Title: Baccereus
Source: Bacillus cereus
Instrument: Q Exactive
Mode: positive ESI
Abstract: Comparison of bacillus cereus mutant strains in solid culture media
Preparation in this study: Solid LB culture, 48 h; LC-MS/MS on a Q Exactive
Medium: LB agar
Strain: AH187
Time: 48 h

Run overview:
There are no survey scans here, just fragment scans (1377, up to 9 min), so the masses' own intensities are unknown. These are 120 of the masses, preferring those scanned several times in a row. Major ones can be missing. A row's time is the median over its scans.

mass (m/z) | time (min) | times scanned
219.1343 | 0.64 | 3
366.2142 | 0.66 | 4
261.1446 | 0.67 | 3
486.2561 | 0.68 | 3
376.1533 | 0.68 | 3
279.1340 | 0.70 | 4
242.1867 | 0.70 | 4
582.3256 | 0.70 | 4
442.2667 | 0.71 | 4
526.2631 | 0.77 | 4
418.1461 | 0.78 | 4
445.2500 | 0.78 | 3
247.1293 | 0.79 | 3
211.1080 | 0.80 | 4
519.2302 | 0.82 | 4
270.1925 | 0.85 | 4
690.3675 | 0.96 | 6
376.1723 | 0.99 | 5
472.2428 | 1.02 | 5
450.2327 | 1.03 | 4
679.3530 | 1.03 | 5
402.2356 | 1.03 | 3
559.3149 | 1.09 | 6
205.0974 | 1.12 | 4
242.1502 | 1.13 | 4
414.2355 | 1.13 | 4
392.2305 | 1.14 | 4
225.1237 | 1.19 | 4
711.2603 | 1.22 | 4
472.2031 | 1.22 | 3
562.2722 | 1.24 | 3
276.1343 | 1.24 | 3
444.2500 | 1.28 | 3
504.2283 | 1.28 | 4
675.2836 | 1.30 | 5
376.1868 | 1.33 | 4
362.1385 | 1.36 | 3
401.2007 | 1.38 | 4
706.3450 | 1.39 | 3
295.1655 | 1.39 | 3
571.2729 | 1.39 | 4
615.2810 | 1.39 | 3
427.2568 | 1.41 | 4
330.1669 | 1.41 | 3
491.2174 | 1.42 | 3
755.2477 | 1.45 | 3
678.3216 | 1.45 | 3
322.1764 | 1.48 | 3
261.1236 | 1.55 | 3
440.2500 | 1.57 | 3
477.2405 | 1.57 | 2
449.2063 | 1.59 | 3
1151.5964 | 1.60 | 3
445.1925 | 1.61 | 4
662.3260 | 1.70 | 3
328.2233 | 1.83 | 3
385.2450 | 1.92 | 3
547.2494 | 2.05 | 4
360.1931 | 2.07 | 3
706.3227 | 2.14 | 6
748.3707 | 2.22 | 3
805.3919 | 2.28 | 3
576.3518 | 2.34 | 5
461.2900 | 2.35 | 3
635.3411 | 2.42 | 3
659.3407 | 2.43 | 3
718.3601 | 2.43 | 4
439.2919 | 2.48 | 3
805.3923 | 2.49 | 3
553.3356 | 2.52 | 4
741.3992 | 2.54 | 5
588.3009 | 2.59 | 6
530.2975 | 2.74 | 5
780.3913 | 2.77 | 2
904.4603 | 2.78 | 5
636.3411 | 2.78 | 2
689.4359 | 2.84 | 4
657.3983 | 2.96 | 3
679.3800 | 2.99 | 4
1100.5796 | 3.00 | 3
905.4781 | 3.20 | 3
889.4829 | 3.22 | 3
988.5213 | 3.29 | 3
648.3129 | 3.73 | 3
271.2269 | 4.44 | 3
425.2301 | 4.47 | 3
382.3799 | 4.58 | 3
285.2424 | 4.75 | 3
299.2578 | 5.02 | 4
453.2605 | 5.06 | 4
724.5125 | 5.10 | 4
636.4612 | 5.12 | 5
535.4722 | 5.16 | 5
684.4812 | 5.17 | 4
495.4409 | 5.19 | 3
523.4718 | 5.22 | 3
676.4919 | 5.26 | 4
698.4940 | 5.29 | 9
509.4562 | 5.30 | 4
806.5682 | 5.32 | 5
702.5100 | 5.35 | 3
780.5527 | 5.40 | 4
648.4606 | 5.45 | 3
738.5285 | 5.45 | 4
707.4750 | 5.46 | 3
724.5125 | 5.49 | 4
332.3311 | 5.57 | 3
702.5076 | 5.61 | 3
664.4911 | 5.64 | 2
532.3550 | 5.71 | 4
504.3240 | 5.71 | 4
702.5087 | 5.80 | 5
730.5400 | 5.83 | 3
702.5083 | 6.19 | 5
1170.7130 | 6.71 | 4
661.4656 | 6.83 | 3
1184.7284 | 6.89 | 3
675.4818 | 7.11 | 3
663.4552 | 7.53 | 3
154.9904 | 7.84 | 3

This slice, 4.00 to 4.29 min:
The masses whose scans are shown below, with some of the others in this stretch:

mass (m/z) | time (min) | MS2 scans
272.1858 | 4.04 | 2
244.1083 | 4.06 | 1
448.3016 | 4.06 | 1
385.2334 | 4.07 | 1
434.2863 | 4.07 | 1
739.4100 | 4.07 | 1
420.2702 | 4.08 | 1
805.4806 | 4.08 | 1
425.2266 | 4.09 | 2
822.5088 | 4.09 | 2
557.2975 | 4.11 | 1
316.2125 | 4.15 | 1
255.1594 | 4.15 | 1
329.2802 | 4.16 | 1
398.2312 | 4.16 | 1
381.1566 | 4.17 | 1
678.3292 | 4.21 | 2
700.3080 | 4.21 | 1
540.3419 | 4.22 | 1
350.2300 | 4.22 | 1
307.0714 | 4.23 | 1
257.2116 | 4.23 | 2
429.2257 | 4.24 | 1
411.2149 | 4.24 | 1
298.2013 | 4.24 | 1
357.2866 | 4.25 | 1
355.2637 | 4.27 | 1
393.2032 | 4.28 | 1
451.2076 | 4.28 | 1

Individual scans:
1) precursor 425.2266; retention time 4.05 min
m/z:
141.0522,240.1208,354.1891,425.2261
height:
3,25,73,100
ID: Ion C19H34N2NaO7+, likely [M+Na]+ of C19H34N2O7; structure open. Class: Peptidomimetics.
Possible structures for C19H34N2O7 [M+Na]+ (probability): CC(C)CC(OC(=O)C(NC(=O)C(O)C(C)C)C(C)C)C(=O)NC(C)C(=O)O (0.35); none of these (0.65)
Annotated peaks: m/z 141.0522 C5H10NaO3+; m/z 240.1208 C10H19NNaO4+; m/z 354.1891 C16H29NNaO6+ loss of C3H5NO; m/z 425.2261 precursor

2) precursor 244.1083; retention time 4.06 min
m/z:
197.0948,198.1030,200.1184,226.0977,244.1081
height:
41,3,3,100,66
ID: Ion C13H14N3O2+, likely [M+H]+ of C13H13N3O2; structure open.
Possible structures for C13H13N3O2 [M+H]+ (probability): 2-[(4,6-dimethylpyrimidin-2-yl)amino]benzoic acid, Cc1cc(C)nc(Nc2ccccc2C(=O)O)n1 (0.13); none of these (0.87)
Annotated peaks: m/z 197.0948 C12H11N3+•; m/z 226.0977 C13H12N3O+ loss of H2O; m/z 244.1081 precursor

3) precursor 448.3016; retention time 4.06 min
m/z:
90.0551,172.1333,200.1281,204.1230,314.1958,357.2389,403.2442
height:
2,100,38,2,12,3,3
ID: Ion C21H42N3O7+, likely [M+NH4]+ of C21H38N2O7; structure open.
Annotated peaks: m/z 172.1333 C9H18NO2+; m/z 200.1281 C10H18NO3+; m/z 314.1958 C16H28NO5+

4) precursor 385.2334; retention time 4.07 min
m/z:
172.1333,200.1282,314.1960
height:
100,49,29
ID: Ion C19H33N2O6+, likely [M+H]+ of C19H32N2O6; structure open. Class: Peptidomimetics.
Annotated peaks: m/z 172.1333 C9H18NO2+; m/z 200.1282 C10H18NO3+; m/z 314.1960 C16H28NO5+ loss of C3H5NO

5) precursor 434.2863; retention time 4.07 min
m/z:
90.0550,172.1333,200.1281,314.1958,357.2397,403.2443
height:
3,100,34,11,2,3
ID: Ion C20H40N3O7+, likely [M+NH4]+ of C20H36N2O7; structure open.
Annotated peaks: m/z 172.1333 C9H18NO2+; m/z 200.1281 C10H18NO3+; m/z 314.1958 C16H28NO5+

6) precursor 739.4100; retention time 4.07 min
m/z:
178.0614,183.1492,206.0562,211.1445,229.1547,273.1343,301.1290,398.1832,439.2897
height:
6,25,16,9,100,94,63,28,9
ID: Ion C37H55N8O8+, likely [M+H]+ of C37H54N8O8; structure open.
Annotated peaks: m/z 178.0614 C8H8N3O2+; m/z 183.1492 C10H19N2O+; m/z 206.0562 C9H8N3O3+; m/z 211.1445 C11H19N2O2+; m/z 229.1547 C11H21N2O3+; m/z 398.1832 C20H24N5O4+

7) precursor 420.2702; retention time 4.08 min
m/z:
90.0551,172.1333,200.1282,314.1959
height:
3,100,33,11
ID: Elutes with scan 1, and the two masses fit one molecule, C19H34N2O7, as [M+Na]+ there and [M+NH4]+ here. The ion is then C19H38N3O7+.
Annotated peaks: m/z 172.1333 C9H18NO2+; m/z 200.1282 C10H18NO3+; m/z 314.1959 C16H28NO5+

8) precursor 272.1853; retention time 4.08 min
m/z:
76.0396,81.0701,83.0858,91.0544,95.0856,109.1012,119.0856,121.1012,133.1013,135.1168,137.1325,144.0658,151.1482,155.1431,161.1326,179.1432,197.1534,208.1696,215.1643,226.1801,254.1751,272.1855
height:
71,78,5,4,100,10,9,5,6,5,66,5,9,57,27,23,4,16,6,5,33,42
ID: Tentatively the lipid FA 12:1;O amide of glycine (C14H25NO4, [M+H]+).
Annotated peaks: m/z 76.0396 C2H6NO2+; m/z 81.0701 C6H9+; m/z 83.0858 C6H11+; m/z 91.0544 C7H7+; m/z 95.0856 C7H11+; m/z 109.1012 C8H13+; m/z 119.0856 C9H11+; m/z 121.1012 C9H13+; m/z 133.1013 C10H13+; m/z 135.1168 C10H15+; m/z 137.1325 C10H17+; m/z 144.0658 C6H10NO3+; m/z 151.1482 C11H19+; m/z 155.1431 C10H19O+; m/z 161.1326 C12H17+; m/z 179.1432 C12H19O+ loss of C2H7NO3; m/z 197.1534 C12H21O2+ loss of C2H5NO2; m/z 208.1696 C13H22NO+ loss of CH2O2 + H2O; m/z 215.1643 C12H23O3+ loss of C2H3NO; m/z 226.1801 C13H24NO2+ loss of CH2O2; m/z 254.1751 C14H24NO3+ loss of H2O; m/z 272.1855 precursor

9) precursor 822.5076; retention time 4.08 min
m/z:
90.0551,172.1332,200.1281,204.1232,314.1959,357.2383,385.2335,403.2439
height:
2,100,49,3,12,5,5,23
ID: Ion formula probably C38H72N5O14+. This ion alone may not settle the call.
Annotated peaks: m/z 172.1332 C9H18NO2+; m/z 200.1281 C10H18NO3+; m/z 314.1959 C16H28NO5+; m/z 357.2383 C18H33N2O5+; m/z 385.2335 C19H33N2O6+

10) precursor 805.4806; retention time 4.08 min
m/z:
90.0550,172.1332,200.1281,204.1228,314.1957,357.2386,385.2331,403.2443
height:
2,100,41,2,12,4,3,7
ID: Ion formula probably C38H69N4O14+.
Possible structures for C19H34N2O7 [2M+H]+ (probability): CC(C)CC(OC(=O)C(NC(=O)C(O)C(C)C)C(C)C)C(=O)NC(C)C(=O)O (0.19); none of these (0.81)
Annotated peaks: m/z 172.1332 C9H18NO2+; m/z 200.1281 C10H18NO3+; m/z 314.1957 C16H28NO5+; m/z 403.2443 C19H35N2O7+

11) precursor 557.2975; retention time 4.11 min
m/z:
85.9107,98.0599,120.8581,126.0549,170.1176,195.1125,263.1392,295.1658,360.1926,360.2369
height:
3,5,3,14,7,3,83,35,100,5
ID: Ion C29H41N4O7+, likely [M+H]+ of C29H40N4O7; structure open.
Annotated peaks: m/z 98.0599 C5H8NO+; m/z 126.0549 C6H8NO2+; m/z 170.1176 C9H16NO2+; m/z 263.1392 C14H19N2O3+; m/z 295.1658 C15H23N2O4+; m/z 360.1926 C19H26N3O4+

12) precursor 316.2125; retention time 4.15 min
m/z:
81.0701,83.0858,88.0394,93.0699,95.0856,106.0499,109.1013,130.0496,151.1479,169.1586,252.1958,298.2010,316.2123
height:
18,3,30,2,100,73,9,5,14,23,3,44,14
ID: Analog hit: Ser-C11:0 | CCCCCCCCCCC(=O)NC(CO)C(=O)O | [M+H]+ | delta +42.0106 | +C2H2O. (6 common, 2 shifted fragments) Formula C16H29NO5, [M+H]+. The link is tentative.
Annotated peaks: m/z 81.0701 C6H9+; m/z 88.0394 C3H6NO2+; m/z 95.0856 C7H11+; m/z 106.0499 C3H8NO3+; m/z 109.1013 C8H13+; m/z 130.0496 C5H8NO3+; m/z 169.1586 C11H21O+; m/z 252.1958 C15H26NO2+ loss of CH2O2 + H2O; m/z 298.2010 C16H28NO4+ loss of H2O; m/z 316.2123 precursor

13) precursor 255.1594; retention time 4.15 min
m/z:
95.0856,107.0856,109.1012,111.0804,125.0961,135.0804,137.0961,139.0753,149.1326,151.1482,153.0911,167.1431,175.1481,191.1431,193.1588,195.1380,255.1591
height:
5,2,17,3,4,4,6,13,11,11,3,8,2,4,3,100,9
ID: The ion is C14H23O4+.
Annotated peaks: m/z 95.0856 C7H11+; m/z 109.1012 C8H13+; m/z 125.0961 C8H13O+; m/z 137.0961 C9H13O+; m/z 139.0753 C8H11O2+; m/z 149.1326 C11H17+; m/z 151.1482 C11H19+; m/z 167.1431 C11H19O+ loss of C3H4O3; m/z 195.1380 C12H19O2+ loss of C2H4O2; m/z 255.1591 precursor

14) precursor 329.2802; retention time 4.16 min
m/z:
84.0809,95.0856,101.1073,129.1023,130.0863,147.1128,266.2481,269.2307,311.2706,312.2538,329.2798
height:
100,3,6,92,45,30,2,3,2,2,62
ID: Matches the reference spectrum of Lys-C12:0. Formula C18H36N2O3, ion [M+H]+, structure CCCCCCCCCCCC(=O)NC(CCCCN)C(=O)O. The spectrum does not place double bonds or branches.
Annotated peaks: m/z 84.0809 C5H10N+; m/z 95.0856 C7H11+; m/z 101.1073 C5H13N2+; m/z 129.1023 C6H13N2O+; m/z 130.0863 C6H12NO2+; m/z 147.1128 C6H15N2O2+; m/z 266.2481 C17H32NO+ loss of CH5NO2; m/z 311.2706 C18H35N2O2+ loss of H2O; m/z 312.2538 C18H34NO3+ loss of NH3; m/z 329.2798 precursor

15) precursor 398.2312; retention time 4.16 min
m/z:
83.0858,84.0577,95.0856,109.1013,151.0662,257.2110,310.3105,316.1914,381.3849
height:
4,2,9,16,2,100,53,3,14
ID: lysophosphatidylethanolamine; LPE 12:0; C17H36NO7P; [M+H]+.
Annotated peaks: m/z 95.0856 C7H11+; m/z 109.1013 C8H13+; m/z 257.2110 C15H29O3+

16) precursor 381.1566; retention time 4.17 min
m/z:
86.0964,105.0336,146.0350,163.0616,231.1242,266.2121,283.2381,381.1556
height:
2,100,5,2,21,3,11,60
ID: Ion formula probably C20H21N4O4+.
Possible structures for C20H20N4O4 [M+H]+ (probability): CCC(C)C(C(=O)O)N(C(=O)c1ccccc1)C(=O)c1cccc(N=[N+]=[N-])c1 (in silico) (0.12); none of these (0.88)
Annotated peaks: m/z 105.0336 C7H5O+; m/z 146.0350 C7H4N3O+; m/z 231.1242 C12H15N4O+; m/z 381.1556 precursor

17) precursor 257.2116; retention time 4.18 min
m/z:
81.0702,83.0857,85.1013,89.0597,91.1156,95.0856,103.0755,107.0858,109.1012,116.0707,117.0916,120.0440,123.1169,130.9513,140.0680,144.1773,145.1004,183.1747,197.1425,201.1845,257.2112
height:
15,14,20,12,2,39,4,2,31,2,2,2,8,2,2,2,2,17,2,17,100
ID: Likely the lipid MG 12:0 (C15H30O4, [M+H-H2O]+).
Annotated peaks: m/z 81.0702 C6H9+; m/z 83.0857 C6H11+; m/z 85.1013 C6H13+; m/z 95.0856 C7H11+; m/z 103.0755 C5H11O2+; m/z 107.0858 C8H11+; m/z 109.1012 C8H13+; m/z 117.0916 C6H13O2+; m/z 123.1169 C9H15+; m/z 183.1747 C12H23O+ loss of C3H6O2; m/z 201.1845 C12H25O2+ loss of C3H4O; m/z 257.2112 precursor

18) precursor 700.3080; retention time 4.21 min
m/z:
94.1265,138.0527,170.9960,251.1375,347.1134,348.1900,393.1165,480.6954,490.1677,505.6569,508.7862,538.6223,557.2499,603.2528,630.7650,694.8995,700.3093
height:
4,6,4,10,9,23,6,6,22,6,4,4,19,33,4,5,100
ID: Candidate ion formulas, none certain: C35H46N3O12+, score 0.11.

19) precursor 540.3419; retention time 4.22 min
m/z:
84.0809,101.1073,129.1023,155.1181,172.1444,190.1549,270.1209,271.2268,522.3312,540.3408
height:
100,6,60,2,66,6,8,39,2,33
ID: Candidate ion formulas, none certain: C29H47N3NaO5+, score 0.16. Small ions: 172.1444 C8H18N3O+, 129.1023 C6H13N2O+, 101.1073 C5H13N2+, 84.0809 C5H10N+.

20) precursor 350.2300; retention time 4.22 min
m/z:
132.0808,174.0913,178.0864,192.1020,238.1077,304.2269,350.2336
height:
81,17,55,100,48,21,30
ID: Ion C18H33NNaO4+, likely [M+Na]+ of C18H33NO4; structure open. This ion alone may not settle the call.
Annotated peaks: m/z 132.0808 C9H10N+; m/z 174.0913 C11H12NO+; m/z 178.0864 C10H12NO2+; m/z 192.1020 C11H14NO2+; m/z 350.2336 precursor

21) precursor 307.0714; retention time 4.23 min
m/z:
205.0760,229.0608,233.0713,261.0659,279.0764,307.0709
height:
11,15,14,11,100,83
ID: Ion C17H11N2O4+, likely [M+H]+ of C17H10N2O4; structure open.
Possible structures for C17H10N2O4 [M+H]+ (probability): O=C(O)c1cc2c([nH]c3ccccc32)c(C(=O)c2ccco2)n1 (in silico) (0.11); 1-cyano-4-hydroxy-7-phenoxyisoquinoline-3-carboxylic acid, N#Cc1nc(C(=O)O)c(O)c2ccc(Oc3ccccc3)cc12 (0.06); O=C(O)c1cc(=O)c2ccc3c(ccc4c(=O)cc[nH]c43)c2[nH]1 (0.05); none of these (0.78)
Annotated peaks: m/z 205.0760 C14H9N2+; m/z 233.0713 C15H9N2O+ loss of C2H2O3; m/z 261.0659 C16H9N2O2+ loss of CH2O2; m/z 279.0764 C16H11N2O3+ loss of CO; m/z 307.0709 precursor

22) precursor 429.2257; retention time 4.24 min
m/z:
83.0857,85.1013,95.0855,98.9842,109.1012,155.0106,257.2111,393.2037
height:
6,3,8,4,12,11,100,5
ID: Tentatively the lipid LPG 12:0 (C18H37O9P, [M+H]+).
Annotated peaks: m/z 83.0857 C6H11+; m/z 95.0855 C7H11+; m/z 98.9842 H4O4P+; m/z 109.1012 C8H13+; m/z 155.0106 C3H8O5P+; m/z 257.2111 C15H29O3+; m/z 393.2037 C18H34O7P+ loss of 2 H2O

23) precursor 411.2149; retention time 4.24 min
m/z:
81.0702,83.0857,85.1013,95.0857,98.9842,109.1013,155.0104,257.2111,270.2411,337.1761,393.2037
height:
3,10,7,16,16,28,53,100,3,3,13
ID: Appears at about the same time as scan 22, and the two masses fit one molecule, C18H37O9P, as [M+H]+ there and [M+H-H2O]+ here. Tentatively the lipid LPG 12:0 (C18H37O9P, [M+H-H2O]+).
Annotated peaks: m/z 83.0857 C6H11+; m/z 85.1013 C6H13+; m/z 95.0857 C7H11+; m/z 98.9842 H4O4P+; m/z 109.1013 C8H13+; m/z 155.0104 C3H8O5P+; m/z 257.2111 C15H29O3+; m/z 393.2037 C18H34O7P+ loss of H2O

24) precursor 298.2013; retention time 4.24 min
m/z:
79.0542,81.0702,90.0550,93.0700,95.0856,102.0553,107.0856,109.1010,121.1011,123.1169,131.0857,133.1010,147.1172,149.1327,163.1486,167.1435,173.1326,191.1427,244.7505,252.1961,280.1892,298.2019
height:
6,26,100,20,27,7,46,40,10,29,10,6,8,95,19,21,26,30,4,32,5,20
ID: The ion is C16H28NO4+. Class: Carboxylic acids and derivatives.
Annotated peaks: m/z 79.0542 C6H7+; m/z 81.0702 C6H9+; m/z 90.0550 C3H8NO2+; m/z 93.0700 C7H9+; m/z 95.0856 C7H11+; m/z 102.0553 C4H8NO2+; m/z 107.0856 C8H11+; m/z 109.1010 C8H13+; m/z 121.1011 C9H13+; m/z 123.1169 C9H15+; m/z 131.0857 C10H11+; m/z 133.1010 C10H13+; m/z 147.1172 C11H15+; m/z 149.1327 C11H17+; m/z 163.1486 C12H19+; m/z 167.1435 C11H19O+; m/z 173.1326 C13H17+; m/z 191.1427 C13H19O+; m/z 252.1961 C15H26NO2+ loss of CH2O2; m/z 298.2019 precursor

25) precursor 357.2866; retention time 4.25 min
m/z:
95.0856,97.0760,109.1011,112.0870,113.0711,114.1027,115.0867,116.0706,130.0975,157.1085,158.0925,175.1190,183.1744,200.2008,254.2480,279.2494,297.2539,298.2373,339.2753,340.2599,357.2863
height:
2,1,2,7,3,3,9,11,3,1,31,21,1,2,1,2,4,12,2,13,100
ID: [M+H]+, C18H36N4O3, CCCCCCCCCCCC(=O)NC(CCCN=C(N)N)C(=O)O, Arg-C12:0 [level 2] Chain isomers are possible.
Annotated peaks: m/z 95.0856 C7H11+; m/z 97.0760 C5H9N2+; m/z 109.1011 C8H13+; m/z 112.0870 C5H10N3+; m/z 113.0711 C5H9N2O+; m/z 114.1027 C5H12N3+; m/z 115.0867 C5H11N2O+; m/z 116.0706 C5H10NO2+; m/z 130.0975 C5H12N3O+; m/z 157.1085 C6H13N4O+; m/z 158.0925 C6H12N3O2+; m/z 175.1190 C6H15N4O2+; m/z 183.1744 C12H23O+; m/z 200.2008 C12H26NO+; m/z 254.2480 C16H32NO+; m/z 297.2539 C17H33N2O2+ loss of CH4N2O; m/z 298.2373 C17H32NO3+ loss of CH5N3; m/z 339.2753 C18H35N4O2+ loss of H2O; m/z 340.2599 C18H34N3O3+ loss of NH3; m/z 357.2863 precursor

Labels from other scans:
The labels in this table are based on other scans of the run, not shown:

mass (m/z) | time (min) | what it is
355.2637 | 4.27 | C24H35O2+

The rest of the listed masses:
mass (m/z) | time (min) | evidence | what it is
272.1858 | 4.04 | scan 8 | tentatively FA 12:1;O amide of glycine, C14H25NO4 [M+H]+
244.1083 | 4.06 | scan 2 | probably C13H13N3O2 [M+H]+
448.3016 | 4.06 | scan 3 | probably C21H38N2O7 [M+NH4]+
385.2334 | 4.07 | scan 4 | probably C19H32N2O6 [M+H]+
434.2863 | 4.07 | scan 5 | probably C20H36N2O7 [M+NH4]+
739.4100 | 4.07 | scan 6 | probably C37H54N8O8 [M+H]+
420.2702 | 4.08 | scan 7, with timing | probably [M+NH4]+ of the molecule that gives 425.2266 (C19H34N2O7)
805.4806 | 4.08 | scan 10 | tentatively C38H69N4O14+
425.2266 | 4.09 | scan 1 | probably C19H34N2O7 [M+Na]+
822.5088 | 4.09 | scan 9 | tentatively C38H72N5O14+
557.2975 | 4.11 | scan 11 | probably C29H40N4O7 [M+H]+
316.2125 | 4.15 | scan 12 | probably C16H29NO5 [M+H]+
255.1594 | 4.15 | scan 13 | C14H23O4+
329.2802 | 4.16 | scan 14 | putatively Lys-C12:0 or an isomer, C18H36N2O3 [M+H]+
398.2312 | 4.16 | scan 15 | LPE 12:0, C17H36NO7P [M+H]+
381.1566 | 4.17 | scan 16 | tentatively C20H21N4O4+
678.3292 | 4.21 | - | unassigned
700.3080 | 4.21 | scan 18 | unassigned
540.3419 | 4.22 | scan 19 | unassigned
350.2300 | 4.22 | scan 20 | probably C18H33NO4 [M+Na]+
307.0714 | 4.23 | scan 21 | probably C17H10N2O4 [M+H]+
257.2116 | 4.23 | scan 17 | likely MG 12:0, C15H30O4 [M+H-H2O]+
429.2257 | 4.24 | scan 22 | tentatively LPG 12:0, C18H37O9P [M+H]+
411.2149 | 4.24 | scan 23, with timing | probably [M+H-H2O]+ of the molecule that gives 429.2257 (tentatively LPG 12:0)
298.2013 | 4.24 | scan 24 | C16H28NO4+
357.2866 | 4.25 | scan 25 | putatively Arg-C12:0 or an isomer, C18H36N4O3 [M+H]+
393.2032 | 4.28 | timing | probably [M+H-2H2O]+ of the molecule that gives 429.2257 (tentatively LPG 12:0)
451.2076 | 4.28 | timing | probably [M+Na]+ of the molecule that gives 429.2257 (tentatively LPG 12:0)

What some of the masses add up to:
- At 4.09 min, 2 masses probably come from one molecule, C19H34N2O7: 425.2266 [M+Na]+ and 420.2702 [M+NH4]+.
- At 4.24 min, 4 masses probably come from one molecule, tentatively LPG 12:0 (C18H37O9P): 429.2257 [M+H]+, 451.2076 [M+Na]+, 411.2149 [M+H-H2O]+ and 393.2032 [M+H-2H2O]+.